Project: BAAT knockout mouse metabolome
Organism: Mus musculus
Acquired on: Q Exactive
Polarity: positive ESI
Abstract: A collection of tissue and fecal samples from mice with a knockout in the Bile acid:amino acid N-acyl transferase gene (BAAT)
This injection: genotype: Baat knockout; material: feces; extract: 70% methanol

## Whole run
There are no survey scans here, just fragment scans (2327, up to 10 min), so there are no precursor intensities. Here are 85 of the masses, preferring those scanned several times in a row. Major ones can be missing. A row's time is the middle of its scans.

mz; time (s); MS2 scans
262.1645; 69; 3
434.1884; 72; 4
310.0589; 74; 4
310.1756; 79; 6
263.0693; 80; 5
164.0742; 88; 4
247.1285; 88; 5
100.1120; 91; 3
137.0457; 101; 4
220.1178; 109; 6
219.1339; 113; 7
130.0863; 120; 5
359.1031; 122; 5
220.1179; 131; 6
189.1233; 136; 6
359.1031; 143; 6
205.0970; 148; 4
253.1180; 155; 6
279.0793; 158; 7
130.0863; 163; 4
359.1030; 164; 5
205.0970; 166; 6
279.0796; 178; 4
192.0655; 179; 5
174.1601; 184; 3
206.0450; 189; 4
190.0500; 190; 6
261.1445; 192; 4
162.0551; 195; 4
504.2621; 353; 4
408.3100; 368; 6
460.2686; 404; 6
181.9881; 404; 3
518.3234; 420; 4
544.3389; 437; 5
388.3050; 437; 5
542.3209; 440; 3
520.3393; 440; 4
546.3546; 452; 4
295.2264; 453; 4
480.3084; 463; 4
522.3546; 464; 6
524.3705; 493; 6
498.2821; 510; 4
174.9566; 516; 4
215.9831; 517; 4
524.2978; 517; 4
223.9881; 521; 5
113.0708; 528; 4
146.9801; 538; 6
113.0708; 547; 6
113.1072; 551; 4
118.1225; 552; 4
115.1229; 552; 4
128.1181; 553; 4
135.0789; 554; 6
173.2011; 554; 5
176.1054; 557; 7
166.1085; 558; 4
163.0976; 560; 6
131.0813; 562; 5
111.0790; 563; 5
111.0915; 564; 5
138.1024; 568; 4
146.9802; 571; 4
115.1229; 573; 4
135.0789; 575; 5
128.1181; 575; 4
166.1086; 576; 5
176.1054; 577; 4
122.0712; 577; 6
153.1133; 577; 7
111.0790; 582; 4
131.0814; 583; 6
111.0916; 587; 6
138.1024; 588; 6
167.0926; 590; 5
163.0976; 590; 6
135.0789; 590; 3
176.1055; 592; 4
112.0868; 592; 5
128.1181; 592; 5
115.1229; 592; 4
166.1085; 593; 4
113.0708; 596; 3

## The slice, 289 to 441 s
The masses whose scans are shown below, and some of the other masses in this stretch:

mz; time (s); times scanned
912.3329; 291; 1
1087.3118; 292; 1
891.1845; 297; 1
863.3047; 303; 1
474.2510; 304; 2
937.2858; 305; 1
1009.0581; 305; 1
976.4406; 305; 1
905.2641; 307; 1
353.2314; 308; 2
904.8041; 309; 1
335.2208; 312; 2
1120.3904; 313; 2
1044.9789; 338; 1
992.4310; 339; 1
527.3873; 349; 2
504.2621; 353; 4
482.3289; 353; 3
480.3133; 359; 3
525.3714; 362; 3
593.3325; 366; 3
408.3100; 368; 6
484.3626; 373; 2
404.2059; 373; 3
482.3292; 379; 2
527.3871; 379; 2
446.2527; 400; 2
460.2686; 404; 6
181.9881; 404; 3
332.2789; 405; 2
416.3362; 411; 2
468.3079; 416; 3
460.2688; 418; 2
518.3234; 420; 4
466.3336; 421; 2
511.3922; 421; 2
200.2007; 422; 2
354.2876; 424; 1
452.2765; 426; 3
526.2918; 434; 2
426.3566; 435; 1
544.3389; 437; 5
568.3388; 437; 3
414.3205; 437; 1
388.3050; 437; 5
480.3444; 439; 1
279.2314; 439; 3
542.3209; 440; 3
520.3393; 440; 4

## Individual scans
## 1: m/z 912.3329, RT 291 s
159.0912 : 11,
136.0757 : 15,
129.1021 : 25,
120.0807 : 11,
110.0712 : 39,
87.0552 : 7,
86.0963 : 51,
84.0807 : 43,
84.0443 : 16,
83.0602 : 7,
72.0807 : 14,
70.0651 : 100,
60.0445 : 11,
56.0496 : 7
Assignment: Small ions: 159.0912 C10H11N2+, 136.0757 C8H10NO+, 129.1021 C6H13N2O+, 120.0807 C8H10N+, 110.0712 C5H8N3+, 87.0552 C3H7N2O+, 86.0963 C5H12N+, 84.0807 C5H10N+, 84.0443 C4H6NO+, 83.0602 C4H7N2+, 72.0807 C4H10N+, 70.0651 C4H8N+, 60.0445 C2H6NO+, 56.0496 C3H6N+. Possible markers: 136.0757 (tyrosine immonium), 110.0712 (histidine immonium), 86.0963 (leucine or isoleucine immonium).

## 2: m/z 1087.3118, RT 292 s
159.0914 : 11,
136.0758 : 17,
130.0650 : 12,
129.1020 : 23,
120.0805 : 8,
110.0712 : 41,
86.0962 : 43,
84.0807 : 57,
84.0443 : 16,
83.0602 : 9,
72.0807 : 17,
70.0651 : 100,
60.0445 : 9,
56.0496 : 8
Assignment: Small ions: 159.0914 C10H11N2+, 136.0758 C8H10NO+, 130.0650 C9H8N+, 129.1020 C6H13N2O+, 120.0805 C8H10N+, 110.0712 C5H8N3+, 86.0962 C5H12N+, 84.0807 C5H10N+, 84.0443 C4H6NO+, 83.0602 C4H7N2+, 72.0807 C4H10N+, 70.0651 C4H8N+, 60.0445 C2H6NO+, 56.0496 C3H6N+. Possible markers: 136.0758 (tyrosine immonium), 110.0712 (histidine immonium), 86.0962 (leucine or isoleucine immonium).

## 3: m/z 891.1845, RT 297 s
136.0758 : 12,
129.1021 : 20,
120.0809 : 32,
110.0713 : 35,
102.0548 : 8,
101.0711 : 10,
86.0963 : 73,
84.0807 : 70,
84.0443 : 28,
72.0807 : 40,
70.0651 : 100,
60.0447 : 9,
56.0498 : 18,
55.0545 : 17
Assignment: Small ions: 136.0758 C8H10NO+, 129.1021 C6H13N2O+, 120.0809 C8H10N+, 110.0713 C5H8N3+, 102.0548 C4H8NO2+, 101.0711 C4H9N2O+, 86.0963 C5H12N+, 84.0807 C5H10N+, 84.0443 C4H6NO+, 72.0807 C4H10N+, 70.0651 C4H8N+, 60.0447 C2H6NO+, 56.0498 C3H6N+, 55.0545 C4H7+. Possible markers: 120.0809 (phenylalanine immonium), 110.0713 (histidine immonium), 86.0963 (leucine or isoleucine immonium).

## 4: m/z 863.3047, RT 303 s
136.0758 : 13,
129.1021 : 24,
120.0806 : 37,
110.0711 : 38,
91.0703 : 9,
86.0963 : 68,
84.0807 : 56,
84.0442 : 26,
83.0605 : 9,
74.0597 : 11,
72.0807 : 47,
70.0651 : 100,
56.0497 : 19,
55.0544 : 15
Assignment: Small ions: 136.0758 C8H10NO+, 129.1021 C6H13N2O+, 120.0806 C8H10N+, 110.0711 C5H8N3+, 86.0963 C5H12N+, 84.0807 C5H10N+, 84.0442 C4H6NO+, 83.0605 C4H7N2+, 74.0597 C3H8NO+, 72.0807 C4H10N+, 70.0651 C4H8N+, 56.0497 C3H6N+, 55.0544 C4H7+. Possible markers: 120.0806 (phenylalanine immonium), 110.0711 (histidine immonium), 86.0963 (leucine or isoleucine immonium).

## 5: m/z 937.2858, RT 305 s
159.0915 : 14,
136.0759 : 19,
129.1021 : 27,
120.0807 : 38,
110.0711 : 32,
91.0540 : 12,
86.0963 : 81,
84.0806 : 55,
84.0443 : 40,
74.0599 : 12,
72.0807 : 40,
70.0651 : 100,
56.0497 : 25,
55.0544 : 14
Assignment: Small ions: 159.0915 C10H11N2+, 136.0759 C8H10NO+, 129.1021 C6H13N2O+, 120.0807 C8H10N+, 110.0711 C5H8N3+, 91.0540 C7H7+, 86.0963 C5H12N+, 84.0806 C5H10N+, 84.0443 C4H6NO+, 74.0599 C3H8NO+, 72.0807 C4H10N+, 70.0651 C4H8N+, 56.0497 C3H6N+, 55.0544 C4H7+. Possible markers: 136.0759 (tyrosine immonium), 120.0807 (phenylalanine immonium), 110.0711 (histidine immonium).

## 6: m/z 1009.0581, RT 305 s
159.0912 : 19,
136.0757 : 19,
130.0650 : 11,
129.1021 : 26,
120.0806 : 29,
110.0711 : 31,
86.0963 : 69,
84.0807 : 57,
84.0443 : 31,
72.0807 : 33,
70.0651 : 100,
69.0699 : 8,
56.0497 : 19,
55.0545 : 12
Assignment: Small ions: 159.0912 C10H11N2+, 136.0757 C8H10NO+, 130.0650 C9H8N+, 129.1021 C6H13N2O+, 120.0806 C8H10N+, 110.0711 C5H8N3+, 86.0963 C5H12N+, 84.0807 C5H10N+, 84.0443 C4H6NO+, 72.0807 C4H10N+, 70.0651 C4H8N+, 69.0699 C5H9+, 56.0497 C3H6N+, 55.0545 C4H7+. Possible markers: 159.0912 (tryptophan immonium), 136.0757 (tyrosine immonium), 120.0806 (phenylalanine immonium).

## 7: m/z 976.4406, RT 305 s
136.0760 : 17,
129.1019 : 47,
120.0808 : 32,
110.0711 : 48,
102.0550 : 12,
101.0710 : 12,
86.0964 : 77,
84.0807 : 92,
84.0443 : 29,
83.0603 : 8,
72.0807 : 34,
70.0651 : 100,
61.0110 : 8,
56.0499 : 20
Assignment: Best ion formula, uncertain: C50H63N7NaO12+. Another ion of the same compound would help confirm this. Confidence 0.74.
Assigned peaks:
- 56.0499 = C3H6N+
- 70.0651 = C4H8N+
- 72.0807 = C4H10N+
- 83.0603 = C4H7N2+
- 84.0443 = C4H6NO+
- 84.0807 = C5H10N+
- 86.0964 = C5H12N+
- 101.0710 = C4H9N2O+
- 102.0550 = C4H8NO2+
- 110.0711 = C5H8N3+
- 120.0808 = C8H10N+
- 129.1019 = C6H13N2O+
- 136.0760 = C8H10NO+

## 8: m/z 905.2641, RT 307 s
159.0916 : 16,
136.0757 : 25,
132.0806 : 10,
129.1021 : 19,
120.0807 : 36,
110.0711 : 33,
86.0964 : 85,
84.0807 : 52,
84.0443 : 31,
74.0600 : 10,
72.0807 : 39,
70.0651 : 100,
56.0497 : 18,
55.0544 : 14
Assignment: Small ions: 159.0916 C10H11N2+, 136.0757 C8H10NO+, 132.0806 C9H10N+, 129.1021 C6H13N2O+, 120.0807 C8H10N+, 110.0711 C5H8N3+, 86.0964 C5H12N+, 84.0807 C5H10N+, 84.0443 C4H6NO+, 74.0600 C3H8NO+, 72.0807 C4H10N+, 70.0651 C4H8N+, 56.0497 C3H6N+, 55.0544 C4H7+. Possible markers: 159.0916 (tryptophan immonium), 136.0757 (tyrosine immonium), 120.0807 (phenylalanine immonium).

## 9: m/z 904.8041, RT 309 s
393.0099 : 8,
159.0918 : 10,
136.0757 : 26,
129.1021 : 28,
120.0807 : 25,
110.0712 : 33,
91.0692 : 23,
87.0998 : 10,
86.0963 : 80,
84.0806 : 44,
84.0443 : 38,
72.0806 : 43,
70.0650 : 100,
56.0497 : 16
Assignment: Small ions: 159.0918 C10H11N2+, 136.0757 C8H10NO+, 129.1021 C6H13N2O+, 120.0807 C8H10N+, 110.0712 C5H8N3+, 86.0963 C5H12N+, 84.0806 C5H10N+, 84.0443 C4H6NO+, 72.0806 C4H10N+, 70.0650 C4H8N+, 56.0497 C3H6N+. Possible markers: 136.0757 (tyrosine immonium), 120.0807 (phenylalanine immonium), 110.0712 (histidine immonium).

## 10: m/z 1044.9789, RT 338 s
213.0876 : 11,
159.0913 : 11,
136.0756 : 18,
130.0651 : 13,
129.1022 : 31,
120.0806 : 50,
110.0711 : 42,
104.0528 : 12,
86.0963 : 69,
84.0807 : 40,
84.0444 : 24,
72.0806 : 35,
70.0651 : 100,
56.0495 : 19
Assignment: Small ions: 159.0913 C10H11N2+, 136.0756 C8H10NO+, 130.0651 C9H8N+, 129.1022 C6H13N2O+, 120.0806 C8H10N+, 110.0711 C5H8N3+, 86.0963 C5H12N+, 84.0807 C5H10N+, 84.0444 C4H6NO+, 72.0806 C4H10N+, 70.0651 C4H8N+, 56.0495 C3H6N+. Possible markers: 136.0756 (tyrosine immonium), 120.0806 (phenylalanine immonium), 110.0711 (histidine immonium).

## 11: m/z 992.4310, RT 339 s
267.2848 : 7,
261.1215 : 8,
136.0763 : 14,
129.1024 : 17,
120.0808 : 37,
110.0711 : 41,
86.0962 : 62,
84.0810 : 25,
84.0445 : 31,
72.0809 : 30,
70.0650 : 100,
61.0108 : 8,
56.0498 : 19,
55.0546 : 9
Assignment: Small ions: 129.1024 C6H13N2O+, 120.0808 C8H10N+, 110.0711 C5H8N3+, 86.0962 C5H12N+, 84.0810 C5H10N+, 84.0445 C4H6NO+, 72.0809 C4H10N+, 70.0650 C4H8N+, 56.0498 C3H6N+, 55.0546 C4H7+. Possible markers: 120.0808 (phenylalanine immonium), 110.0711 (histidine immonium), 86.0962 (leucine or isoleucine immonium).

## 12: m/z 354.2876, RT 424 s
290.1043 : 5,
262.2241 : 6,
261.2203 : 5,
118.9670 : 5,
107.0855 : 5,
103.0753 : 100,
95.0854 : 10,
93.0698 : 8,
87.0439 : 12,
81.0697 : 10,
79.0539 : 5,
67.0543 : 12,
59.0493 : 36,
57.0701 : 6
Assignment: Small ions: 103.0753 C5H11O2+, 95.0854 C7H11+, 93.0698 C7H9+, 87.0439 C4H7O2+, 81.0697 C6H9+, 79.0539 C6H7+, 67.0543 C5H7+, 59.0493 C3H7O+, 57.0701 C4H9+.

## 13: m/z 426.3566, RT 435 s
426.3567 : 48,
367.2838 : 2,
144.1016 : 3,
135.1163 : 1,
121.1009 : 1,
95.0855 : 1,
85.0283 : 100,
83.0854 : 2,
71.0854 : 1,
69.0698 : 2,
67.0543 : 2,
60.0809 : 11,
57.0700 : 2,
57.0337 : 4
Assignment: Composition C25H48NO4+; not identified further. Confidence 1.00. Class: Fatty Acyls.
Assigned peaks:
- 60.0809 = C3H10N+
- 85.0283 = C4H5O2+
- 426.3567 = C25H48NO4+ (precursor)

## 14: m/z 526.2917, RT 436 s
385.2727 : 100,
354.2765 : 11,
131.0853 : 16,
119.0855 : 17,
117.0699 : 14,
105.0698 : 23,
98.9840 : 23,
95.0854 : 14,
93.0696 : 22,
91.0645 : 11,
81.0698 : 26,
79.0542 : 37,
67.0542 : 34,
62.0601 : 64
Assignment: lysophosphatidylethanolamine; LPE 22:6; C27H44NO7P; [M+H]+.
Assigned peaks:
- 62.0601 = C2H8NO+
- 67.0542 = C5H7+
- 79.0542 = C6H7+
- 81.0698 = C6H9+
- 93.0696 = C7H9+
- 95.0854 = C7H11+
- 98.9840 = H4O4P+
- 105.0698 = C8H9+
- 117.0699 = C9H9+
- 119.0855 = C9H11+
- 131.0853 = C10H11+
- 385.2727 = C25H37O3+

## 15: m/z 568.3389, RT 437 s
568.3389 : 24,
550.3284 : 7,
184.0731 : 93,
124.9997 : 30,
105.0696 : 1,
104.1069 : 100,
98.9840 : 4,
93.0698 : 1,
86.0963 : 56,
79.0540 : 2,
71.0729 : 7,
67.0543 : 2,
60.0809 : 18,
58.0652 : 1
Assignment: LPC 22:6, C30H50NO7P, [M+H]+; lysophosphatidylcholine by its class-specific fragments.
Assigned peaks:
- 60.0809 = C3H10N+
- 86.0963 = C5H12N+
- 104.1069 = C5H14NO+
- 124.9997 = C2H6O4P+
- 184.0731 = C5H15NO4P+
- 550.3284 = C30H49NO6P+ loss of H2O
- 568.3389 = C30H51NO7P+ (precursor)

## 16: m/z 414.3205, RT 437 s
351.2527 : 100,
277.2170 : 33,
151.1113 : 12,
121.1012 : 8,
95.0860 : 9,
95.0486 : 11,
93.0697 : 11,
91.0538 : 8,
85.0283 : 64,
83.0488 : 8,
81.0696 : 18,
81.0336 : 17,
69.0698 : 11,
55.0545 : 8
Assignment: [M+H]+ of CAR 16:1;O, C23H43NO5 (rule-based lipid annotation).
Assigned peaks:
- 55.0545 = C4H7+
- 69.0698 = C5H9+
- 81.0336 = C5H5O+
- 81.0696 = C6H9+
- 83.0488 = C5H7O+
- 85.0283 = C4H5O2+
- 91.0538 = C7H7+
- 93.0697 = C7H9+
- 95.0486 = C6H7O+
- 95.0860 = C7H11+
- 121.1012 = C9H13+
- 151.1113 = C10H15O+
- 351.2527 = C21H35O4+

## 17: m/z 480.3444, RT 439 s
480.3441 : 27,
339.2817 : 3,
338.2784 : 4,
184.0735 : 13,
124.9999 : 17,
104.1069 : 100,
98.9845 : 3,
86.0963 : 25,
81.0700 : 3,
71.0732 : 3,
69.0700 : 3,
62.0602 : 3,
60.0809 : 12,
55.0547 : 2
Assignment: Composition C24H51NO6P+; not identified further. Confidence 1.00. Class: Glycerophospholipids.
Assigned peaks:
- 60.0809 = C3H10N+
- 86.0963 = C5H12N+
- 104.1069 = C5H14NO+
- 124.9999 = C2H6O4P+
- 184.0735 = C5H15NO4P+
- 480.3441 = C24H51NO6P+ (precursor)

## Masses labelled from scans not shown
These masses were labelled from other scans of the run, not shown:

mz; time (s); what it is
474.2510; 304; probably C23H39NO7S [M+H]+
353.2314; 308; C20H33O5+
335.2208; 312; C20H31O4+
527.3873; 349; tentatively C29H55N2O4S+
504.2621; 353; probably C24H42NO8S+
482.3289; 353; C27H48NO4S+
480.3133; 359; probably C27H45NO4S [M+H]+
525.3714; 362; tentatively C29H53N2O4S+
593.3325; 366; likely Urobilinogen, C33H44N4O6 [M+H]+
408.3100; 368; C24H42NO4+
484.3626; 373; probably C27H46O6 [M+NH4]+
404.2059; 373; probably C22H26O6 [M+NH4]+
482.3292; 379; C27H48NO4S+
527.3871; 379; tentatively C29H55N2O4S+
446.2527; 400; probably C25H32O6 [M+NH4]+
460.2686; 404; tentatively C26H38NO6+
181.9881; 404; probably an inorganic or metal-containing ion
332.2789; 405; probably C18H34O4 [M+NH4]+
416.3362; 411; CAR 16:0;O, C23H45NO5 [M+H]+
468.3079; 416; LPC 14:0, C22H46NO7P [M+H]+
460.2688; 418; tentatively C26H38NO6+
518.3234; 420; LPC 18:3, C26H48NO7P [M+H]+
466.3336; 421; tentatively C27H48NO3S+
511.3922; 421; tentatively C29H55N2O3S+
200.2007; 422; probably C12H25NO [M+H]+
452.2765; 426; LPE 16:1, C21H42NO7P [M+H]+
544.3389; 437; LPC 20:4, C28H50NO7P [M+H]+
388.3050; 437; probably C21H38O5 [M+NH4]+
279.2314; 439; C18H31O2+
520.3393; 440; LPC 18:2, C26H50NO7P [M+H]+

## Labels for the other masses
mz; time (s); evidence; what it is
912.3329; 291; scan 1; unlabelled
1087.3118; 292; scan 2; unlabelled
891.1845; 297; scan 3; unlabelled
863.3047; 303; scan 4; unlabelled
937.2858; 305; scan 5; unlabelled
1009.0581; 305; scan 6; unlabelled
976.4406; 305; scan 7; tentatively C50H63N7NaO12+
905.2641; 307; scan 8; unlabelled
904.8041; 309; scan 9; unlabelled
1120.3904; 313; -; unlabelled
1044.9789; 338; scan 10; unlabelled
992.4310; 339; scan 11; unlabelled
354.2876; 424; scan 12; unlabelled
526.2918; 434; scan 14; LPE 22:6, C27H44NO7P [M+H]+
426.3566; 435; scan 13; C25H48NO4+
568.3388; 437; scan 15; LPC 22:6, C30H50NO7P [M+H]+
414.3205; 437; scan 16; CAR 16:1;O, C23H43NO5 [M+H]+
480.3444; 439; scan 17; C24H51NO6P+
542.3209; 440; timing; probably [M+Na]+ of the molecule that gives 520.3393 (LPC 18:2)

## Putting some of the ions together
- At 440 s, 2 masses probably come from one molecule, LPC 18:2 (C26H50NO7P): 520.3393 [M+H]+ and 542.3209 [M+Na]+.